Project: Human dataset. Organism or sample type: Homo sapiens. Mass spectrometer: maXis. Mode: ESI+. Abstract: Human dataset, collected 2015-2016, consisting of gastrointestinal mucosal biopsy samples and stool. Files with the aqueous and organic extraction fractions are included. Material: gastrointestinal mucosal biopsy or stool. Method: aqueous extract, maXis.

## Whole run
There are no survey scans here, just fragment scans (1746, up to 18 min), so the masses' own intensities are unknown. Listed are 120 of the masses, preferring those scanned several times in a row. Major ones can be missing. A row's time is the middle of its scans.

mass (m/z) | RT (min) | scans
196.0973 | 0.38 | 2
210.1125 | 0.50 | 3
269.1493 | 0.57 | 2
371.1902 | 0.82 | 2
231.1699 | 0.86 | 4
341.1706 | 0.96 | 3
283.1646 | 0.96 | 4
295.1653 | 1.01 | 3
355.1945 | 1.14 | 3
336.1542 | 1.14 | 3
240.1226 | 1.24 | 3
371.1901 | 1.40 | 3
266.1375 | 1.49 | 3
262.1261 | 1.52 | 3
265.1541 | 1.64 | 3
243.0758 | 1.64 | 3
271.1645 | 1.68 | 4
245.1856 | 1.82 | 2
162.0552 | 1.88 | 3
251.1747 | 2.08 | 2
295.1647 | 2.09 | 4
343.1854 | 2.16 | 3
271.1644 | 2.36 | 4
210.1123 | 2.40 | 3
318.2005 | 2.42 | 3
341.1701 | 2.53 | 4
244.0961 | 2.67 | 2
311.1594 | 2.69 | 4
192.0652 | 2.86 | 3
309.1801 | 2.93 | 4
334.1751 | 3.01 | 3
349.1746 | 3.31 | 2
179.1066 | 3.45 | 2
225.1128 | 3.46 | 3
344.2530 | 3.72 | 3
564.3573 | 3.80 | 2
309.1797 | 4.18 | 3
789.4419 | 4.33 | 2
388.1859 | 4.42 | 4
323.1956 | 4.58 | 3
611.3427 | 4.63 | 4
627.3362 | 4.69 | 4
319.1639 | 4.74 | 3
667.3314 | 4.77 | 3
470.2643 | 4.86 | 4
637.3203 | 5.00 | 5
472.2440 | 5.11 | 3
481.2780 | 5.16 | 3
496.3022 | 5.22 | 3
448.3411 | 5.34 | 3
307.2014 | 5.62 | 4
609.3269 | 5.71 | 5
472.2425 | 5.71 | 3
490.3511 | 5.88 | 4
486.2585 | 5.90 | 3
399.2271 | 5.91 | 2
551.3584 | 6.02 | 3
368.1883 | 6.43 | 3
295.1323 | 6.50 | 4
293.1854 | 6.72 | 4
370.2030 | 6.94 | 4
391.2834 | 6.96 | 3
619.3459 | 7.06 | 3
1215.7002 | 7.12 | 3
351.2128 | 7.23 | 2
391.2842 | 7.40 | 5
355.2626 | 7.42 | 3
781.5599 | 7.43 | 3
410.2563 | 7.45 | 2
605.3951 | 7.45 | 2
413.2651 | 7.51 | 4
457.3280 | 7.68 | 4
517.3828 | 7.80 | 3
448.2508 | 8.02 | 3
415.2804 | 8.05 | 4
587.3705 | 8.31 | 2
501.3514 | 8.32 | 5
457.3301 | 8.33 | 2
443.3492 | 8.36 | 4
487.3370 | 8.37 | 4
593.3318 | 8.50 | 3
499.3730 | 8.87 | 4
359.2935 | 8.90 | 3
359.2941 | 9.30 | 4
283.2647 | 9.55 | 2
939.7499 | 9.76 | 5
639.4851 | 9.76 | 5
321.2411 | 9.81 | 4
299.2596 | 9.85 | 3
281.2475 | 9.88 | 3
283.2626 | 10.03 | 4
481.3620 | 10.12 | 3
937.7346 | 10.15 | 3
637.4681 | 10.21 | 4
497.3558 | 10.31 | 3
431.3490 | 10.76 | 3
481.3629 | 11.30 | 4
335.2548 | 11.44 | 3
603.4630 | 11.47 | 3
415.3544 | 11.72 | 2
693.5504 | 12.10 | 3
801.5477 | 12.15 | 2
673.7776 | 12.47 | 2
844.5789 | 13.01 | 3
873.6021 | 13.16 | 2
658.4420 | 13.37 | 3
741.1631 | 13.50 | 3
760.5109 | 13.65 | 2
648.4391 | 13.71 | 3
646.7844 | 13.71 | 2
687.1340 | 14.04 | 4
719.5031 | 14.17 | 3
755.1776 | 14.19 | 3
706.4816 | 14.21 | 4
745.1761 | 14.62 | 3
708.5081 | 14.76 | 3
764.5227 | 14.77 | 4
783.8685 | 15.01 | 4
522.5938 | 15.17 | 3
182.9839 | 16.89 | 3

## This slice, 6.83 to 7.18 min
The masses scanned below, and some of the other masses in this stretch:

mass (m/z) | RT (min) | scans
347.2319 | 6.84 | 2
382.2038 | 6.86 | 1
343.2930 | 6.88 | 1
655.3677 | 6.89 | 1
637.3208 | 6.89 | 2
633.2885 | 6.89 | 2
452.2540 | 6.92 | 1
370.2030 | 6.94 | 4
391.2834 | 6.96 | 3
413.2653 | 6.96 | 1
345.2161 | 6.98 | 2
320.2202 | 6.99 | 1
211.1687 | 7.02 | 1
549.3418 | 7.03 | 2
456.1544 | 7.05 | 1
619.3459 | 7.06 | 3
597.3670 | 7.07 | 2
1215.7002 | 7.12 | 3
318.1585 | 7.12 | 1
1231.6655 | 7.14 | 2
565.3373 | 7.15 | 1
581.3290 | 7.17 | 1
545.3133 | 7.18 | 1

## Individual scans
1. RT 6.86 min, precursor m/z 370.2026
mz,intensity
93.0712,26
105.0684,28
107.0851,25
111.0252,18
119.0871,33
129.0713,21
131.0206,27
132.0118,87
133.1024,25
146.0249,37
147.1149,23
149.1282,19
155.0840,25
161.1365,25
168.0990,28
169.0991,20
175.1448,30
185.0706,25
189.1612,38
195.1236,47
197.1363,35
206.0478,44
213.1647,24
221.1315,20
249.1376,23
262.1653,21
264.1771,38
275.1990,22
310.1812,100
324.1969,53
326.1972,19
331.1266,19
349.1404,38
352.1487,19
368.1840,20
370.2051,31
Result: Ion formula probably C19H32NO4S+. A better scan would help confirm this.

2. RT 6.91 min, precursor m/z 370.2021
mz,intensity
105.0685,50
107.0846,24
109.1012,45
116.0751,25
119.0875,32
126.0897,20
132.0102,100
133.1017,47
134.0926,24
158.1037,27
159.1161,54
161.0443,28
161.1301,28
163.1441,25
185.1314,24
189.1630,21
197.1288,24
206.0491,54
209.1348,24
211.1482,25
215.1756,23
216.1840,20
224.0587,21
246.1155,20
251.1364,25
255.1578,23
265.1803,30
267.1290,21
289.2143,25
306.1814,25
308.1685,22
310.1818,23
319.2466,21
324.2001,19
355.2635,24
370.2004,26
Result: Ion formula probably C19H32NO4S+. A better scan would help confirm this.

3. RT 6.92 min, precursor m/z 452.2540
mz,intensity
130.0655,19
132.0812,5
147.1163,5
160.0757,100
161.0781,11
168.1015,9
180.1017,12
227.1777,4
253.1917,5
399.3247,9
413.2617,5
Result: Ion formula probably C26H34N3O4+.
Fragment ions: m/z 253.1917 C14H25N2O2+; m/z 180.1017 C10H14NO2+; m/z 168.1015 C9H14NO2+; m/z 160.0757 C10H10NO+; m/z 147.1163 C11H15+; m/z 132.0812 C9H10N+; m/z 130.0655 C9H8N+

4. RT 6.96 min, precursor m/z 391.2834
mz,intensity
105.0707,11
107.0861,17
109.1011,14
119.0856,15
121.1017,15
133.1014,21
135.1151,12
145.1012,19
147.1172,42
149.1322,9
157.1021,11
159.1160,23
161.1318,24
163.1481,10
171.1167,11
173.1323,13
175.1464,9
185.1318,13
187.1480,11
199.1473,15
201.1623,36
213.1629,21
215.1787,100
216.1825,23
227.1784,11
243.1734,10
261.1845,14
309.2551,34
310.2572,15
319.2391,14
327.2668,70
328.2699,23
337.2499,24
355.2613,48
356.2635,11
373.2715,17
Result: Neutral formula C24H38O4 ([M+H]+); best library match 12-Ketolithocholic acid, SMILES CC(CCC(=O)O)C1CCC2C3CCC4CC(O)CCC4(C)C3CC(=O)C12C.
Fragment ions: m/z 355.2613 C24H35O2+ (2 H2O lost); m/z 327.2668 C23H35O+ (CH2O2 + H2O lost); m/z 261.1845 C17H25O2+; m/z 227.1784 C17H23+; m/z 215.1787 C16H23+; m/z 213.1629 C16H21+; m/z 199.1473 C15H19+; m/z 187.1480 C14H19+; m/z 185.1318 C14H17+; m/z 173.1323 C13H17+; m/z 171.1167 C13H15+; m/z 163.1481 C12H19+; m/z 161.1318 C12H17+; m/z 159.1160 C12H15+; m/z 149.1322 C11H17+; m/z 147.1172 C11H15+; m/z 145.1012 C11H13+; m/z 133.1014 C10H13+; m/z 121.1017 C9H13+; m/z 119.0856 C9H11+; m/z 109.1011 C8H13+; m/z 107.0861 C8H11+; m/z 105.0707 C8H9+

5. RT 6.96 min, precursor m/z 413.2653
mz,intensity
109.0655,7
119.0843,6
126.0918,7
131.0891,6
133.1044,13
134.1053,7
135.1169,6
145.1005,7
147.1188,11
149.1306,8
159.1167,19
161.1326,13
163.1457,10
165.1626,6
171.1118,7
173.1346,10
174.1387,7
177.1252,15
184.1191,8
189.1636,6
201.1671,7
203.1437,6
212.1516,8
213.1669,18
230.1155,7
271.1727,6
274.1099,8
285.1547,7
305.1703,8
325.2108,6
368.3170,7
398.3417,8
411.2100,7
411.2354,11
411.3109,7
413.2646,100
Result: Elutes with scan 4, and the two masses fit one molecule, C24H38O4, as [M+H]+ there and [M+Na]+ here. That would make the ion C24H38NaO4+.

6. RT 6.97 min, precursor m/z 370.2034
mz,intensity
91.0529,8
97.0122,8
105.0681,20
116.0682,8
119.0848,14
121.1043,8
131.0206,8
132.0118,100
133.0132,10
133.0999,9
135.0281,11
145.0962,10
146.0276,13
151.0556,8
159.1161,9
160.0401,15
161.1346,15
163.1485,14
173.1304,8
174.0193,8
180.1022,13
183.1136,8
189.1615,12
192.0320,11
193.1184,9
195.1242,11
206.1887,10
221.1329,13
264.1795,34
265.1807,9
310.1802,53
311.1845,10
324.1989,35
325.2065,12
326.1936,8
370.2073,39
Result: Ion formula probably C19H32NO4S+.
Fragment ions: m/z 370.2073 C19H32NO4S+ precursor; m/z 325.2065 C18H31NO2S+•; m/z 324.1989 C18H30NO2S+ (CH2O2 lost); m/z 221.1329 C17H17+; m/z 195.1242 C11H17NO2+•; m/z 192.0320 C6H10NO4S+; m/z 180.1022 C10H14NO2+; m/z 163.1485 C12H19+; m/z 160.0401 C9H6NO2+; m/z 159.1161 C12H15+; m/z 146.0276 C5H8NO2S+; m/z 132.0118 C4H6NO2S+; m/z 119.0848 C9H11+

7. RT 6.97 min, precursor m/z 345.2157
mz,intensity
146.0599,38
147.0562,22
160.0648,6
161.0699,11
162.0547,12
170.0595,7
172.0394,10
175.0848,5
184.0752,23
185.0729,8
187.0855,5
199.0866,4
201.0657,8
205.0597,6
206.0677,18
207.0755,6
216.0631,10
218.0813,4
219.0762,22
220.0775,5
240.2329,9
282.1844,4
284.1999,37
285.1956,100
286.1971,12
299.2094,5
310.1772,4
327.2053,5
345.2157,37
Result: C20H29N2O3+; most likely C20H28N2O3 as [M+H]+. No structure assigned.
Fragment ions: m/z 345.2157 C20H29N2O3+ precursor; m/z 327.2053 C20H27N2O2+ (H2O lost); m/z 285.1956 C18H25N2O+ (C2H4O2 lost); m/z 284.1999 C19H26NO+ (CH3NO2 lost); m/z 282.1844 C19H24NO+ (CH5NO2 lost); m/z 219.0762 C11H11N2O3+; m/z 218.0813 C12H12NO3+; m/z 207.0755 C10H11N2O3+; m/z 206.0677 C10H10N2O3+•; m/z 205.0597 C10H9N2O3+; m/z 201.0657 C11H9N2O2+; m/z 199.0866 C12H11N2O+; m/z 187.0855 C11H11N2O+; m/z 184.0752 C12H10NO+; m/z 172.0394 C10H6NO2+; m/z 170.0595 C11H8NO+; m/z 162.0547 C9H8NO2+; m/z 161.0699 C9H9N2O+; m/z 146.0599 C9H8NO+

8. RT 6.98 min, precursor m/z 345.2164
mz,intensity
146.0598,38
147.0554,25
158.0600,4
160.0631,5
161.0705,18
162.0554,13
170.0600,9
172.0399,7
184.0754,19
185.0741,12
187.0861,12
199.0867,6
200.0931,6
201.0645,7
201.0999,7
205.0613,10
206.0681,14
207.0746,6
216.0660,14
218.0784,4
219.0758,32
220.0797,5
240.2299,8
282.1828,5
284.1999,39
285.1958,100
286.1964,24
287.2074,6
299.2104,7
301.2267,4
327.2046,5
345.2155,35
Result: C20H29N2O3+; most likely C20H28N2O3 as [M+H]+. No structure assigned.
Fragment ions: m/z 345.2155 C20H29N2O3+ precursor; m/z 301.2267 C19H29N2O+ (CO2 lost); m/z 299.2104 C19H27N2O+ (CH2O2 lost); m/z 285.1958 C18H25N2O+ (C2H4O2 lost); m/z 284.1999 C19H26NO+ (CH3NO2 lost); m/z 219.0758 C11H11N2O3+; m/z 216.0660 C12H10NO3+; m/z 206.0681 C10H10N2O3+•; m/z 205.0613 C10H9N2O3+; m/z 199.0867 C12H11N2O+; m/z 187.0861 C11H11N2O+; m/z 184.0754 C12H10NO+; m/z 172.0399 C10H6NO2+; m/z 170.0600 C11H8NO+; m/z 162.0554 C9H8NO2+; m/z 161.0705 C9H9N2O+; m/z 158.0600 C10H8NO+; m/z 147.0554 C8H7N2O+; m/z 146.0598 C9H8NO+

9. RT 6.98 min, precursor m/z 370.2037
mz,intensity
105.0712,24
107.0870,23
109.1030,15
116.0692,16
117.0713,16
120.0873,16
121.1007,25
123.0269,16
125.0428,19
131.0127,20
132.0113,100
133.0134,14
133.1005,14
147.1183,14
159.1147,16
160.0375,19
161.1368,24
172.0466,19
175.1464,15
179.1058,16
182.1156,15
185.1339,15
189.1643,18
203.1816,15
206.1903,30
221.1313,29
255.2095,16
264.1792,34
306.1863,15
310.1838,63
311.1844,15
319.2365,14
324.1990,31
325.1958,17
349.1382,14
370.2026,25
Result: Ion formula probably C19H32NO4S+.

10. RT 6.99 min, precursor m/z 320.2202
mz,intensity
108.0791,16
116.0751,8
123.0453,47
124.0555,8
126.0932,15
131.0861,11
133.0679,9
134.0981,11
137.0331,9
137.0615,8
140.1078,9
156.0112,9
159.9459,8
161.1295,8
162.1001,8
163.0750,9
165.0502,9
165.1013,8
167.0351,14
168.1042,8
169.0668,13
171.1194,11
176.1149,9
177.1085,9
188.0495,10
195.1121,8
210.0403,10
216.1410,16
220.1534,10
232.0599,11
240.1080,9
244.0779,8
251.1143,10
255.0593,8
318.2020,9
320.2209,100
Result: Composition C19H30NO3+; not identified further. A better scan would help confirm this.

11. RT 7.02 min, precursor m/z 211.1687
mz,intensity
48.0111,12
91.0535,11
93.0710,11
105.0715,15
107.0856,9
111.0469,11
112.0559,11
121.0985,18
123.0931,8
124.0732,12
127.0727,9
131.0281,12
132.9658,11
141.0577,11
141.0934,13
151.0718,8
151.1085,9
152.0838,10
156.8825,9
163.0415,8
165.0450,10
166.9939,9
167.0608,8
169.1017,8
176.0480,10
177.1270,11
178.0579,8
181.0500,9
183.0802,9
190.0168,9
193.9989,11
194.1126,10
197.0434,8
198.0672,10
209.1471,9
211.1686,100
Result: Ion formula probably C13H23O2+. Much of the strong signal is not assigned to this ion.

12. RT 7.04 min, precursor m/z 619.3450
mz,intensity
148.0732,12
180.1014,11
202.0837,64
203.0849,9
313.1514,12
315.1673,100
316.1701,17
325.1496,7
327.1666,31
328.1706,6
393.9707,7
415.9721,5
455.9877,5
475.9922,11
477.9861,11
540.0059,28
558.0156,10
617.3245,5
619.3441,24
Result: [M+Na]+ of C33H48N4O6, probably Stercobilinogen, CCC1C(=O)NC(Cc2[nH]c(Cc3[nH]c(CC4NC(=O)C(C)C4CC)c(C)c3CCC(=O)O)c(CCC(=O)O)c2C)C1C.
Candidates for C33H48N4O6 [M+Na]+, with the chance of each: 71% Stercobilinogen, CCC1C(=O)NC(Cc2[nH]c(Cc3[nH]c(CC4NC(=O)C(C)C4CC)c(C)c3CCC(=O)O)c(CCC(=O)O)c2C)C1C; 29% other
Fragment ions: m/z 619.3441 C33H48N4NaO6+ precursor; m/z 325.1496 C14H21N4O5+; m/z 202.0837 C10H13NNaO2+; m/z 180.1014 C10H14NO2+; m/z 148.0732 C7H11NNaO+

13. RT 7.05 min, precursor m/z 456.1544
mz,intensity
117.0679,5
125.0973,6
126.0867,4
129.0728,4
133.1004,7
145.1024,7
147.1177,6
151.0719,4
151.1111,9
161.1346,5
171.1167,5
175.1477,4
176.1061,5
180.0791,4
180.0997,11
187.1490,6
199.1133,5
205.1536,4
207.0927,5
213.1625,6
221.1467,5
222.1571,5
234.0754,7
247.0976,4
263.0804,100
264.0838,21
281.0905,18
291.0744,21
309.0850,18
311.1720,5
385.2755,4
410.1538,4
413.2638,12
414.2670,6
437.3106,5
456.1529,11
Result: Ion formula probably C26H22N3O5+.

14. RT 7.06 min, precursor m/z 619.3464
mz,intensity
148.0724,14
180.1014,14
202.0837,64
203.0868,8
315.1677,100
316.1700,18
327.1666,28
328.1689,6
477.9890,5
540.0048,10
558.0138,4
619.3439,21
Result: [M+Na]+ of C33H48N4O6, probably Stercobilinogen, CCC1C(=O)NC(Cc2[nH]c(Cc3[nH]c(CC4NC(=O)C(C)C4CC)c(C)c3CCC(=O)O)c(CCC(=O)O)c2C)C1C.
Candidates for C33H48N4O6 [M+Na]+, with the chance of each: 71% Stercobilinogen, CCC1C(=O)NC(Cc2[nH]c(Cc3[nH]c(CC4NC(=O)C(C)C4CC)c(C)c3CCC(=O)O)c(CCC(=O)O)c2C)C1C; 29% other
Fragment ions: m/z 619.3439 C33H48N4NaO6+ precursor; m/z 315.1677 C16H24N2NaO3+; m/z 202.0837 C10H13NNaO2+; m/z 180.1014 C10H14NO2+

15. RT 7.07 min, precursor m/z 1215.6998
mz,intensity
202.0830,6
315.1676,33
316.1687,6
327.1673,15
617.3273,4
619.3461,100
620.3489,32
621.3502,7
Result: Comes out with scan 12, and the two masses fit one molecule, C33H48N4O6, as [M+Na]+ there and [2M+Na]+ here. That would make the ion C66H96N8NaO12+.

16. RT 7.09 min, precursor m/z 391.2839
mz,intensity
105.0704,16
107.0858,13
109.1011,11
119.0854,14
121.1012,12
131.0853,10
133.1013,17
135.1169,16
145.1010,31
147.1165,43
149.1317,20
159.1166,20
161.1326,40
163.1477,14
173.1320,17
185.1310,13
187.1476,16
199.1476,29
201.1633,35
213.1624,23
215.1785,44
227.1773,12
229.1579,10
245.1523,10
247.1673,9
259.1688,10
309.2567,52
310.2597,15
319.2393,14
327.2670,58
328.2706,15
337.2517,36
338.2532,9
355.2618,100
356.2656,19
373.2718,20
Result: Neutral formula C24H38O4 ([M+H]+); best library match 12-Ketolithocholic acid, SMILES CC(CCC(=O)O)C1CCC2C3CCC4CC(O)CCC4(C)C3CC(=O)C12C. A positional isomer or stereoisomer could give the same spectrum.
Fragment ions: m/z 373.2718 C24H37O3+ (H2O lost); m/z 355.2618 C24H35O2+ (2 H2O lost); m/z 337.2517 C24H33O+ (3 H2O lost); m/z 327.2670 C23H35O+ (CH2O2 + H2O lost); m/z 309.2567 C23H33+; m/z 259.1688 C17H23O2+; m/z 245.1523 C16H21O2+; m/z 229.1579 C16H21O+; m/z 215.1785 C16H23+; m/z 201.1633 C15H21+; m/z 199.1476 C15H19+; m/z 187.1476 C14H19+; m/z 173.1320 C13H17+; m/z 163.1477 C12H19+; m/z 161.1326 C12H17+; m/z 159.1166 C12H15+; m/z 149.1317 C11H17+; m/z 147.1165 C11H15+; m/z 145.1010 C11H13+; m/z 135.1169 C10H15+; m/z 133.1013 C10H13+; m/z 131.0853 C10H11+; m/z 121.1012 C9H13+; m/z 119.0854 C9H11+; m/z 109.1011 C8H13+; m/z 107.0858 C8H11+; m/z 105.0704 C8H9+

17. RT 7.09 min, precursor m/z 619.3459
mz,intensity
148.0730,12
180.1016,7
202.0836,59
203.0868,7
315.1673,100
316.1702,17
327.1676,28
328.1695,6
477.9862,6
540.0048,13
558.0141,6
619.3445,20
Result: [M+Na]+ of C33H48N4O6, probably Stercobilinogen, CCC1C(=O)NC(Cc2[nH]c(Cc3[nH]c(CC4NC(=O)C(C)C4CC)c(C)c3CCC(=O)O)c(CCC(=O)O)c2C)C1C.
Candidates for C33H48N4O6 [M+Na]+, with the chance of each: 71% Stercobilinogen, CCC1C(=O)NC(Cc2[nH]c(Cc3[nH]c(CC4NC(=O)C(C)C4CC)c(C)c3CCC(=O)O)c(CCC(=O)O)c2C)C1C; 29% other
Fragment ions: m/z 619.3445 C33H48N4NaO6+ precursor; m/z 327.1676 C17H24N2NaO3+; m/z 202.0836 C10H13NNaO2+; m/z 180.1016 C10H14NO2+; m/z 148.0730 C7H11NNaO+

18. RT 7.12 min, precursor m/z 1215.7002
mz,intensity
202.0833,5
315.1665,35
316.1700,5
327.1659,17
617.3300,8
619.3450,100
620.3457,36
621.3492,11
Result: Comes out with scan 12, and the two masses fit one molecule, C33H48N4O6, as [M+Na]+ there and [2M+Na]+ here. The ion is then C66H96N8NaO12+.

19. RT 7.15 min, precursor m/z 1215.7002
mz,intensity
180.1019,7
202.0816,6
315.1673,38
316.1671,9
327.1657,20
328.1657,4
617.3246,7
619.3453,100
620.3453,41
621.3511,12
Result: Comes out with scan 12, and together they fit one molecule, C33H48N4O6, as [M+Na]+ there and [2M+Na]+ here. So this ion is probably C66H96N8NaO12+.

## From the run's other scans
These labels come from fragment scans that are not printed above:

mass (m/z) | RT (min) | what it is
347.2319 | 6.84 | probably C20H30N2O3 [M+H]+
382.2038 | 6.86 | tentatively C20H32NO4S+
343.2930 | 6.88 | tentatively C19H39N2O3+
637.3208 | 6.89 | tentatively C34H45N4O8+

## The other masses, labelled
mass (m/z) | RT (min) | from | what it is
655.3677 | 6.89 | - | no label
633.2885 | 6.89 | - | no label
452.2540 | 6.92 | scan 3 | tentatively C26H34N3O4+
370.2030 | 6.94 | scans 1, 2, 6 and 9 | tentatively C19H32NO4S+
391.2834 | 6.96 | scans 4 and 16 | putatively 12-Ketolithocholic acid, C24H38O4 [M+H]+
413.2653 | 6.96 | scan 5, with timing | probably [M+Na]+ of the molecule that gives 391.2834 (putatively 12-Ketolithocholic acid)
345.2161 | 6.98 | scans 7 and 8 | probably C20H28N2O3 [M+H]+
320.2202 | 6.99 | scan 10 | probably C19H30NO3+
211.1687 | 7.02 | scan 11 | tentatively C13H23O2+ (the spectrum may be mixed)
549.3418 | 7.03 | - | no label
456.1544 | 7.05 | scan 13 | tentatively C26H22N3O5+
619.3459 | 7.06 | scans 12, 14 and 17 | likely Stercobilinogen, C33H48N4O6 [M+Na]+
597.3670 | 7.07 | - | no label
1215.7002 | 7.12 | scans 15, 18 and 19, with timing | probably [2M+Na]+ of the molecule that gives 619.3459 (likely Stercobilinogen)
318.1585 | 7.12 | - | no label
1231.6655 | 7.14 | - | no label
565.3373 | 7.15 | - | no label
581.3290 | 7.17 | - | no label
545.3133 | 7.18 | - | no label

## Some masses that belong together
- At 6.96 min, 2 masses probably come from one molecule, putatively 12-Ketolithocholic acid (C24H38O4): 391.2834 [M+H]+ and 413.2653 [M+Na]+.
- At 7.06 min, 2 masses probably come from one molecule, likely Stercobilinogen (C33H48N4O6): 619.3459 [M+Na]+ and 1215.7002 [2M+Na]+.